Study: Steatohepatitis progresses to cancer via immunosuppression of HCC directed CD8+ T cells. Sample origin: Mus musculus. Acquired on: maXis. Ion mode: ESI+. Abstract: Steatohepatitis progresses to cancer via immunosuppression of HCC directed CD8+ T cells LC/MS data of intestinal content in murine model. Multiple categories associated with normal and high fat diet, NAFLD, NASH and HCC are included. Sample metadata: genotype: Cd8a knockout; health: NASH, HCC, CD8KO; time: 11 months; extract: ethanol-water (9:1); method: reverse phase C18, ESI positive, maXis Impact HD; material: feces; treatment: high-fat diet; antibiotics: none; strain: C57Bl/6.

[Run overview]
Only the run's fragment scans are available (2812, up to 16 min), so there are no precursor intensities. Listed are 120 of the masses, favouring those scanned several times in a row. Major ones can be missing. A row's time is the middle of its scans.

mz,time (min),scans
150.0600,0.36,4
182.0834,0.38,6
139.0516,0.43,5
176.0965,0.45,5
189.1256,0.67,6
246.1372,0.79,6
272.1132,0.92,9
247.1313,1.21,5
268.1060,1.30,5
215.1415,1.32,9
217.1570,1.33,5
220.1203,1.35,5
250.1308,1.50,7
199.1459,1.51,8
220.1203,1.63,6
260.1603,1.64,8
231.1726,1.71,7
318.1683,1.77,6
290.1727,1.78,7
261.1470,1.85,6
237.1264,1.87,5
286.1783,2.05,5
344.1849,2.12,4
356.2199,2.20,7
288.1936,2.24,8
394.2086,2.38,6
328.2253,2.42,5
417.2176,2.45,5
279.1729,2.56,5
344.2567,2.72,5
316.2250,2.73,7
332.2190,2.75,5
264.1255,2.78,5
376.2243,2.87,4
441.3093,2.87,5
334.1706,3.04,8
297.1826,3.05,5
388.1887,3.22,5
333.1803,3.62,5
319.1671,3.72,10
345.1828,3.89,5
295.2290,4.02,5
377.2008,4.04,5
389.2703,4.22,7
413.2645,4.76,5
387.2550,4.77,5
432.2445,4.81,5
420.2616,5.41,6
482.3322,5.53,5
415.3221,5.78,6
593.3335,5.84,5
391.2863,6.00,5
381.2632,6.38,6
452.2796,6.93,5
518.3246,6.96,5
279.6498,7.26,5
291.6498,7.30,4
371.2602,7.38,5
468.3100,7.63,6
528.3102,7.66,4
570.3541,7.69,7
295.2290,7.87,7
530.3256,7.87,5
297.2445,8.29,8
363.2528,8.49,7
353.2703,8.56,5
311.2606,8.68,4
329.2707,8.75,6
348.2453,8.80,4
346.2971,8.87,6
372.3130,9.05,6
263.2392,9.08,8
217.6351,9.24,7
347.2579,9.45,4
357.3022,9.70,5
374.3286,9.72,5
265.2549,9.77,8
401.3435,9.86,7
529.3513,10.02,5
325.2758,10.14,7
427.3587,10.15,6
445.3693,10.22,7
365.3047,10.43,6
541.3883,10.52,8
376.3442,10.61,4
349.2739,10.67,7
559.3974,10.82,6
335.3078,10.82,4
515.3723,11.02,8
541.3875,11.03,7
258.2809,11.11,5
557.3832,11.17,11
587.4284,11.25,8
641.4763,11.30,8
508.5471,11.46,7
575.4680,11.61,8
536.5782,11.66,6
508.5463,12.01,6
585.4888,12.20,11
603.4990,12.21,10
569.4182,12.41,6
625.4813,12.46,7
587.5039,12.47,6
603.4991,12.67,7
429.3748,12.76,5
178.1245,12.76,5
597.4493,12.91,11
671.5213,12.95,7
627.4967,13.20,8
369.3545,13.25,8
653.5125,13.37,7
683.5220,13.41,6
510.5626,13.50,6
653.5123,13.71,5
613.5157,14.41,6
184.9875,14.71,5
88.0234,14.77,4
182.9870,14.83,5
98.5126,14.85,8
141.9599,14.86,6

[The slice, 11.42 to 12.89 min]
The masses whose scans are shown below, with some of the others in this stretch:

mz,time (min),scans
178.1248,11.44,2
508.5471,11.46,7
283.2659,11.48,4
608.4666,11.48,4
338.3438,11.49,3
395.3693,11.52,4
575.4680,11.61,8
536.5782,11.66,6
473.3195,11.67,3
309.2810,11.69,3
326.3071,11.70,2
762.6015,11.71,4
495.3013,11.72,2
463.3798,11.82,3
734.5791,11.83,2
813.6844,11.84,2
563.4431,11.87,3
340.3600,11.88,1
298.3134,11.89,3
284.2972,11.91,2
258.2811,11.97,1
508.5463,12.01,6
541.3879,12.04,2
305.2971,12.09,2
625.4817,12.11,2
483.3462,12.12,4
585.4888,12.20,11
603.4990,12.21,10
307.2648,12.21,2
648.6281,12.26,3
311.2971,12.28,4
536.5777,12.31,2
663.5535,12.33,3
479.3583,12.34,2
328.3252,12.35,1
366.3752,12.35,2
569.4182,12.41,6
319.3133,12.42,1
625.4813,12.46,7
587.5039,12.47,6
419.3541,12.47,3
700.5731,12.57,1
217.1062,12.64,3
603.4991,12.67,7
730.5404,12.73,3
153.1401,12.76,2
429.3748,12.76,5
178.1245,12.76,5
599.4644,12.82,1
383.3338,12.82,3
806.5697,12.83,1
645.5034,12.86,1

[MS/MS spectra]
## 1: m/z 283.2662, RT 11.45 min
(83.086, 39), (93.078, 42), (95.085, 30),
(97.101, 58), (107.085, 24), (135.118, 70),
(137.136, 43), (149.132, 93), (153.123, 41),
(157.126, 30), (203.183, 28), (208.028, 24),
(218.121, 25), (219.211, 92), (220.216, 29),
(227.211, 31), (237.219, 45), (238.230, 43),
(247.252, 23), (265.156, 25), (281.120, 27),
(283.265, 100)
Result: Tentatively the lipid FA 16:1 ethyl ester (C18H34O2, [M+H]+).

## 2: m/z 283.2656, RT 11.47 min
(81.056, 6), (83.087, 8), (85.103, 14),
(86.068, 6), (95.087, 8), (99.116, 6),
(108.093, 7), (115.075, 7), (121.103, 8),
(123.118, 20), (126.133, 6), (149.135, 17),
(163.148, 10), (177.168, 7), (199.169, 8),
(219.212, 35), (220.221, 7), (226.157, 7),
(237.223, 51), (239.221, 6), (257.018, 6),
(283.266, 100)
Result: Likely the lipid FA 16:1 ethyl ester (C18H34O2, [M+H]+).
Peak formulas, by exact mass: m/z 83.087 C6H11+; m/z 85.103 C6H13+ (C12H22O2 lost); m/z 95.087 C7H11+ (C11H24O2 lost); m/z 99.116 C7H15+ (C11H20O2 lost); m/z 115.075 C6H11O2+ (C12H24 lost); m/z 121.103 C9H13+; m/z 123.118 C9H15+ (C9H20O2 lost); m/z 149.135 C11H17+; m/z 199.169 C12H23O2+ (C6H12 lost); m/z 219.212 C16H27+; m/z 237.223 C16H29O+ (C2H6O lost); m/z 283.266 C18H35O2+ (precursor)

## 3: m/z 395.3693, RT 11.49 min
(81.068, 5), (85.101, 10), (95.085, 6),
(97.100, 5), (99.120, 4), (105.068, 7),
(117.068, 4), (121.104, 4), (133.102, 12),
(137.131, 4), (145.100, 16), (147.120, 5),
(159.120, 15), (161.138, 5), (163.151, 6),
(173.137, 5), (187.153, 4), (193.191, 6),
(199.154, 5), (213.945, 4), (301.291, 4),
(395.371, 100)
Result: Ion formula probably C29H47+.

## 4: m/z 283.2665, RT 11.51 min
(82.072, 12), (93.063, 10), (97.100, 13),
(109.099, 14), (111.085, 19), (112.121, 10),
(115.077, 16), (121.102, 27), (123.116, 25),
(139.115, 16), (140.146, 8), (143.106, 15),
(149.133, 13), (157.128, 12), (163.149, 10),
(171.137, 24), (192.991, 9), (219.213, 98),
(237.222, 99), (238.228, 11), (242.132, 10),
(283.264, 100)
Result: Tentatively the lipid FA 16:1 ethyl ester (C18H34O2, [M+H]+). This scan alone may not settle the call.
Peak formulas, by exact mass: m/z 115.077 C6H11O2+ (C12H24 lost); m/z 121.102 C9H13+; m/z 139.115 C9H15O+ (C9H20O lost); m/z 143.106 C8H15O2+ (C10H20 lost); m/z 149.133 C11H17+; m/z 219.213 C16H27+; m/z 237.222 C16H29O+ (C2H6O lost); m/z 283.264 C18H35O2+ (precursor)

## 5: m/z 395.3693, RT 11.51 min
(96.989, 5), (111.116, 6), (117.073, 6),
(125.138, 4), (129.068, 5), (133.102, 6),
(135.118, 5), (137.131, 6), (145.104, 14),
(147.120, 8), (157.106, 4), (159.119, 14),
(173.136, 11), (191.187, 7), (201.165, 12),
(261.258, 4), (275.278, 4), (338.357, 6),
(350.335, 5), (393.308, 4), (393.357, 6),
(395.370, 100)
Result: Ion formula probably C29H47+.

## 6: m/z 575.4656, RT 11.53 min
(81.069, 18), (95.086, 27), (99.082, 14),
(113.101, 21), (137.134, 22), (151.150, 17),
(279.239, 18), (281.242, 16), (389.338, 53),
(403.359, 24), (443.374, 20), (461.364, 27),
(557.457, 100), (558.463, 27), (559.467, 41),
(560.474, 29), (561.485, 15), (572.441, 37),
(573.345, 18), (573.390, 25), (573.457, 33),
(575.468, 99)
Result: Ion formula probably C36H63O5+. This scan alone may not settle the call.

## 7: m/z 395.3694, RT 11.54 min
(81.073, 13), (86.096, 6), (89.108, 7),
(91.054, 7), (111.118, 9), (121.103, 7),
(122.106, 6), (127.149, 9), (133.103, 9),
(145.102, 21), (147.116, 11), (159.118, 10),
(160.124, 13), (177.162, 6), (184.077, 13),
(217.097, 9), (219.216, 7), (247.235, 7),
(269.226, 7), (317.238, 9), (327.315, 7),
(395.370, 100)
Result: Small ions: 127.149 C9H19+, 121.103 C9H13+, 111.118 C8H15+, 89.108 C4H13N2+, 86.096 C5H12N+. Commonly read as 86.096 (leucine or isoleucine immonium), though other structures fit. Formula candidates: C24H47N2O2+ 0.08. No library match.

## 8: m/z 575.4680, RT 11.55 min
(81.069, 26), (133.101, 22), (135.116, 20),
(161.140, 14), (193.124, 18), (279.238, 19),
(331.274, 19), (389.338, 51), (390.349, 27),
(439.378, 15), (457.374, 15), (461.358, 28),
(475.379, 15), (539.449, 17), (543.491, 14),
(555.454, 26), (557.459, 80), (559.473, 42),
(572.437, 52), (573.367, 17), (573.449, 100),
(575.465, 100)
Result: Ion formula probably C36H63O5+. This scan alone may not settle the call.

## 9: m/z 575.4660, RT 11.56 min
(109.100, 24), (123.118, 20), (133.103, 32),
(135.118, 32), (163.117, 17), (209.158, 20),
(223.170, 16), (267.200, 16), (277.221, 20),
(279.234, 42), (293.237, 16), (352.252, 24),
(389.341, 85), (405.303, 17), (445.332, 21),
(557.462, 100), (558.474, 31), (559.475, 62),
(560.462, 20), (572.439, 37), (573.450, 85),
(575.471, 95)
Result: Ion formula probably C36H63O5+. This scan alone may not settle the call.
Peak formulas, by exact mass: m/z 109.100 C8H13+; m/z 123.118 C9H15+; m/z 133.103 C10H13+; m/z 135.118 C10H15+; m/z 223.170 C14H23O2+; m/z 267.200 C16H27O3+; m/z 277.221 C18H29O2+; m/z 279.234 C18H31O2+; m/z 293.237 C15H33O5+; m/z 389.341 C26H45O2+ (C10H18O3 lost); m/z 405.303 C25H41O4+ (C11H22O lost); m/z 445.332 C28H45O4+ (C8H18O lost); m/z 557.462 C36H61O4+ (H2O lost); m/z 575.471 C36H63O5+ (precursor)

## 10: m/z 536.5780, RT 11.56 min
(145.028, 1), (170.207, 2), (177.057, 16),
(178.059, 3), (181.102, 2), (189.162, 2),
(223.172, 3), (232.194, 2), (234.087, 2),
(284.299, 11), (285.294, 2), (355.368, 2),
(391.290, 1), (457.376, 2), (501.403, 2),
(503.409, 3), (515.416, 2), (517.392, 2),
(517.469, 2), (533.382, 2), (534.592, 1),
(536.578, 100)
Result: No confident formula. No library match.

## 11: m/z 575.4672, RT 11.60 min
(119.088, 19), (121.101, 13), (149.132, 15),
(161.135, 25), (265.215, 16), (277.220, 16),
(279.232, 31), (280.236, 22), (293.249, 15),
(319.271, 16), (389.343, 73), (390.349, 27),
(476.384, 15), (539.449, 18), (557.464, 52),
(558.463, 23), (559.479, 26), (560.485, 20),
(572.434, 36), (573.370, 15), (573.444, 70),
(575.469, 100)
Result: Ion formula probably C36H63O5+. This scan alone may not settle the call.
Peak formulas, by exact mass: m/z 119.088 C9H11+; m/z 121.101 C9H13+; m/z 149.132 C11H17+; m/z 161.135 C12H17+; m/z 277.220 C18H29O2+; m/z 279.232 C18H31O2+; m/z 293.249 C19H33O2+; m/z 389.343 C26H45O2+ (C10H18O3 lost); m/z 539.449 C36H59O3+ (2 H2O lost); m/z 557.464 C36H61O4+ (H2O lost); m/z 575.469 C36H63O5+ (precursor)

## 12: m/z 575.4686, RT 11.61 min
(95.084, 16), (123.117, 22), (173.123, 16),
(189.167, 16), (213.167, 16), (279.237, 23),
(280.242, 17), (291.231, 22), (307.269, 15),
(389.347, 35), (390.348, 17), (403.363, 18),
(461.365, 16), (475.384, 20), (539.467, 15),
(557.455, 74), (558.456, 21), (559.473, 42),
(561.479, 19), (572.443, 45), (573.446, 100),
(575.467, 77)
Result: Ion formula probably C36H63O5+.
Peak formulas, by exact mass: m/z 123.117 C9H15+; m/z 189.167 C14H21+; m/z 213.167 C16H21+; m/z 279.237 C18H31O2+; m/z 307.269 C20H35O2+; m/z 389.347 C26H45O2+ (C10H18O3 lost); m/z 403.363 C27H47O2+ (C9H16O3 lost); m/z 461.365 C29H49O4+ (C7H14O lost); m/z 475.384 C30H51O4+ (C6H12O lost); m/z 557.455 C36H61O4+ (H2O lost); m/z 575.467 C36H63O5+ (precursor)

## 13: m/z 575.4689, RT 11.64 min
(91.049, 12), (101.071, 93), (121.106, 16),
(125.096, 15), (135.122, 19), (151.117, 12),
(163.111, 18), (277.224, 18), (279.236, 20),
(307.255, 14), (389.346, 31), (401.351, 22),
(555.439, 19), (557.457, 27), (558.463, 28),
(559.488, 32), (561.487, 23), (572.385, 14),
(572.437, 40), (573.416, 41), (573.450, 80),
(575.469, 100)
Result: Ion formula probably C36H63O5+.

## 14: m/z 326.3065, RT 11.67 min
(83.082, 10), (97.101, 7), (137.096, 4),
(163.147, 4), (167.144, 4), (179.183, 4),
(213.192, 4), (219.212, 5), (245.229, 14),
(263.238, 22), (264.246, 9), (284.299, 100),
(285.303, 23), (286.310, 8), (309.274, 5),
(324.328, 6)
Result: Composition C20H40NO2+; not identified further.
Peak formulas, by exact mass: m/z 97.101 C7H13+; m/z 137.096 C9H13O+; m/z 167.144 C11H19O+ (C9H21NO lost); m/z 179.183 C13H23+ (C7H17NO2 lost); m/z 245.229 C18H29+; m/z 263.238 C18H31O+; m/z 284.299 C18H38NO+ (C2H2O lost)

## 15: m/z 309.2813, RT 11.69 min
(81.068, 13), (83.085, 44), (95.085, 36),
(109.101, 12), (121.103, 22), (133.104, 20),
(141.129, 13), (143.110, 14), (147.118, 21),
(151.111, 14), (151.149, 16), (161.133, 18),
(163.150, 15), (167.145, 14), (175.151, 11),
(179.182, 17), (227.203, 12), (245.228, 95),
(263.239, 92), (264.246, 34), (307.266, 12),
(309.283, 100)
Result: [M+H]+ of C20H36O2. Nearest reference: FA 18:2 ethyl ester; the fit is partial. The chain is known only by its carbons and double bonds. Class: fatty acid ester.
Peak formulas, by exact mass: m/z 83.085 C6H11+; m/z 95.085 C7H11+; m/z 109.101 C8H13+; m/z 121.103 C9H13+ (C11H24O2 lost); m/z 133.104 C10H13+; m/z 147.118 C11H15+; m/z 151.149 C11H19+ (C9H18O2 lost); m/z 161.133 C12H17+; m/z 163.150 C12H19+ (C8H18O2 lost); m/z 167.145 C11H19O+ (C9H18O lost); m/z 179.182 C13H23+ (C7H14O2 lost); m/z 245.228 C18H29+; m/z 263.239 C18H31O+ (C2H6O lost); m/z 309.283 C20H37O2+ (precursor)

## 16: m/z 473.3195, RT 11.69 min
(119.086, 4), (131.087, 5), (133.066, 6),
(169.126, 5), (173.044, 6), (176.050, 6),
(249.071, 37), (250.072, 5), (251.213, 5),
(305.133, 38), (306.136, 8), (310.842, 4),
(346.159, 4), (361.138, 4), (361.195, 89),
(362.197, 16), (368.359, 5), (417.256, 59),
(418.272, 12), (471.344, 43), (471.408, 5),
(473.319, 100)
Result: Ion C29H46O3P+, likely [M+H]+ of C29H45O3P; structure open. Class: Benzene and substituted derivatives.
Chance of each structure for C29H45O3P [M+H]+: 25% CC(C)(C)c1ccc(OP(C)(=O)Oc2ccc(C(C)(C)C)cc2C(C)(C)C)c(C(C)(C)C)c1; 14% bis(2,4-ditert-butylphenyl) methyl phosphite, COP(Oc1ccc(C(C)(C)C)cc1C(C)(C)C)Oc1ccc(C(C)(C)C)cc1C(C)(C)C; 11% Cc1cc(C(C)(C)C)c(OP(O)Oc2ccc(C(C)(C)C)cc2C(C)(C)C)c(C(C)(C)C)c1; 50% other
Peak formulas, by exact mass: m/z 119.086 C9H11+; m/z 131.087 C10H11+; m/z 305.133 C17H22O3P+ (C12H24 lost); m/z 361.195 C21H30O3P+ (C8H16 lost); m/z 417.256 C25H38O3P+ (C4H8 lost); m/z 473.319 C29H46O3P+ (precursor)

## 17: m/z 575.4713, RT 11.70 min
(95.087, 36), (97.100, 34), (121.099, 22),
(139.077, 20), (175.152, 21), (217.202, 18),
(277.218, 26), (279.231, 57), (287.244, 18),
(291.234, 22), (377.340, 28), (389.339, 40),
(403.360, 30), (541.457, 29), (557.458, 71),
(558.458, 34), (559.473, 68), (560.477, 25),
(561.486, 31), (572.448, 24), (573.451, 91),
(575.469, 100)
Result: Ion formula probably C36H63O5+. This scan alone may not settle the call.

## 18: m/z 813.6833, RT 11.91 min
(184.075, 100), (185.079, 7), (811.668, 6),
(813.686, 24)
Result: [M+H]+ of SM 42:2;O2, C47H93N2O6P.

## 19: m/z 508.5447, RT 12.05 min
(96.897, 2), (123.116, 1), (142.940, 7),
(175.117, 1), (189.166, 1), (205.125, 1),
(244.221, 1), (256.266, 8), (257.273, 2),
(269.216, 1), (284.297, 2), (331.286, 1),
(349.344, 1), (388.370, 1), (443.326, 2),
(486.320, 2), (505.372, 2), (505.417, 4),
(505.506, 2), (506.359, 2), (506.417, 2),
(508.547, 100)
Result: Ion formula probably C34H70NO+. This scan alone may not settle the call.

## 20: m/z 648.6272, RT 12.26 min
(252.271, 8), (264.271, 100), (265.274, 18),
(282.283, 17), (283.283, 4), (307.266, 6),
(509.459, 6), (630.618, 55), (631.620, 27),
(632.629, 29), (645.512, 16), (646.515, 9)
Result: Ion C42H82NO3+, likely [M+H]+ of C42H81NO3; structure open. Class: Sphingolipids.
Peak formulas, by exact mass: m/z 252.271 C17H34N+; m/z 264.271 C18H34N+; m/z 282.283 C18H36NO+; m/z 307.266 C20H35O2+; m/z 630.618 C42H80NO2+ (H2O lost)

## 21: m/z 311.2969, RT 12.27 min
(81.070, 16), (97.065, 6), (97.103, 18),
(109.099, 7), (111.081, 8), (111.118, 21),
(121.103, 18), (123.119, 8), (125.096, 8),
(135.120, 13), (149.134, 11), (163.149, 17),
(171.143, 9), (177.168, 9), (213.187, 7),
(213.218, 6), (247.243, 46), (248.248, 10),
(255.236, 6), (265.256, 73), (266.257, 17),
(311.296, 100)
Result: Ion C20H39O2+, likely [M+H]+ of C20H38O2; structure open. Class: Fatty Acyls.
Peak formulas, by exact mass: m/z 81.070 C6H9+; m/z 97.065 C6H9O+; m/z 97.103 C7H13+; m/z 111.081 C7H11O+; m/z 111.118 C8H15+; m/z 121.103 C9H13+; m/z 123.119 C9H15+ (C11H24O2 lost); m/z 125.096 C8H13O+ (C12H26O lost); m/z 149.134 C11H17+; m/z 163.149 C12H19+; m/z 213.187 C13H25O2+ (C7H14 lost); m/z 247.243 C18H31+; m/z 255.236 C16H31O2+ (C4H8 lost); m/z 265.256 C18H33O+ (C2H6O lost); m/z 311.296 C20H39O2+ (precursor)

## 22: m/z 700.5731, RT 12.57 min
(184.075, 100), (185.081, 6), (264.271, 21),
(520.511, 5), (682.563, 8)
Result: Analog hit: HexCer 36:1;O2 | [M+H]+ | delta -28.0313 | -C2H4. Formula C40H77NO8, [M+H]+. The formula is firmer than the structure.
Peak formulas, by exact mass: m/z 184.075 C12H10NO+; m/z 264.271 C18H34N+; m/z 520.511 C34H66NO2+ (C6H12O6 lost)

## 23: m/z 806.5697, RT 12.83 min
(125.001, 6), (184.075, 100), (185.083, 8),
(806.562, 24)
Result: Ion C46H81NO8P+, likely [M+H]+ of C46H80NO8P; structure open.
Peak formulas, by exact mass: m/z 125.001 C2H6O4P+; m/z 185.083 C9H13O4+

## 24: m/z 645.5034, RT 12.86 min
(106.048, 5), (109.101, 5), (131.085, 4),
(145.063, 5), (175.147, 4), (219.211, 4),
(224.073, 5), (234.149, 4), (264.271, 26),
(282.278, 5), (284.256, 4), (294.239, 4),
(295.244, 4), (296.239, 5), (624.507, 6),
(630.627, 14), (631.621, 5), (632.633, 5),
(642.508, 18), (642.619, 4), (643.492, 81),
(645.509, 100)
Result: Ion formula probably C38H68NaO6+. The selected precursor is its M+2 isotope peak.

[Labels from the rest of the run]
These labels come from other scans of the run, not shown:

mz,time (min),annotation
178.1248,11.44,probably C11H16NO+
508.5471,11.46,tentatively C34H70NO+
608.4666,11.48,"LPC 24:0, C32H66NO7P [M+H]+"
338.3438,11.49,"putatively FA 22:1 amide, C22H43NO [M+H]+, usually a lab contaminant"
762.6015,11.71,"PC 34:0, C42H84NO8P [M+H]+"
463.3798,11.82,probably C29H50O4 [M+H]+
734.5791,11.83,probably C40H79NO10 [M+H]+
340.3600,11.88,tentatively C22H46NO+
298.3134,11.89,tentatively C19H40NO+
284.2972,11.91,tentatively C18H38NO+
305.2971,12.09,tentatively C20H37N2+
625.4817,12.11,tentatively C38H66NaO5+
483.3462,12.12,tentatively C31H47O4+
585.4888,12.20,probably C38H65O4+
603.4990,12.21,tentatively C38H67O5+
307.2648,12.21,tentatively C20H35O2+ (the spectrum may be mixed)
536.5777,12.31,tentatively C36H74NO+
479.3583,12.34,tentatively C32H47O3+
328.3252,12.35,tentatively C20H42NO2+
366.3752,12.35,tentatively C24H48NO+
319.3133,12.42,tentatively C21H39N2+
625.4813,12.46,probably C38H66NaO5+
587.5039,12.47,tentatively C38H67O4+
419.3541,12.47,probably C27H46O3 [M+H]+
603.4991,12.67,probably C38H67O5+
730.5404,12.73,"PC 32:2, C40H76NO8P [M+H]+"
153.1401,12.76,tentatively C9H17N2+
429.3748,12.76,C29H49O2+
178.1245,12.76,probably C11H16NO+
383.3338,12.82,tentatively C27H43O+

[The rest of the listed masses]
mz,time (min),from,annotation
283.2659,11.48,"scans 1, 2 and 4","likely FA 16:1 ethyl ester, C18H34O2 [M+H]+"
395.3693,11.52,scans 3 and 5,tentatively C29H47+
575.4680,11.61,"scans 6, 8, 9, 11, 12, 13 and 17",tentatively C36H63O5+
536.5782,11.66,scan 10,unassigned
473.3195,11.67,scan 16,probably C29H45O3P [M+H]+
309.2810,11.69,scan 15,"tentatively FA 18:2 ethyl ester or an isomer, C20H36O2 [M+H]+"
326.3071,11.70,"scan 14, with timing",probably [M+NH4]+ of the molecule that gives 309.2810 (tentatively FA 18:2 ethyl ester or an isomer)
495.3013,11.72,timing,probably [M+Na]+ of the molecule that gives 473.3195 (C29H45O3P)
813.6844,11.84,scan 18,"SM 42:2;O2, C47H93N2O6P [M+H]+"
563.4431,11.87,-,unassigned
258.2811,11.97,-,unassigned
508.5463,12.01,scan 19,tentatively C34H70NO+
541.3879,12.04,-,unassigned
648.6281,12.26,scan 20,probably C42H81NO3 [M+H]+
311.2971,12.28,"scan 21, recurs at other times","probably C20H38O2 [M+H]+ (perhaps background, or a peak's tail)"
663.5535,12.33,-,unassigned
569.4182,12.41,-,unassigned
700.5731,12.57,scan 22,probably C40H77NO8 [M+H]+
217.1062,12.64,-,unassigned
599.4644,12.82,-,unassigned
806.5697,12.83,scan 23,probably C46H80NO8P [M+H]+
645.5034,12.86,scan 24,perhaps an isotope peak of C38H68NaO6+

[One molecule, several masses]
- At 11.67 min, 2 masses probably come from one molecule, C29H45O3P: 473.3195 [M+H]+ and 495.3013 [M+Na]+.
- At 11.69 min, 2 masses probably come from one molecule, tentatively FA 18:2 ethyl ester or an isomer (C20H36O2): 309.2810 [M+H]+ and 326.3071 [M+NH4]+.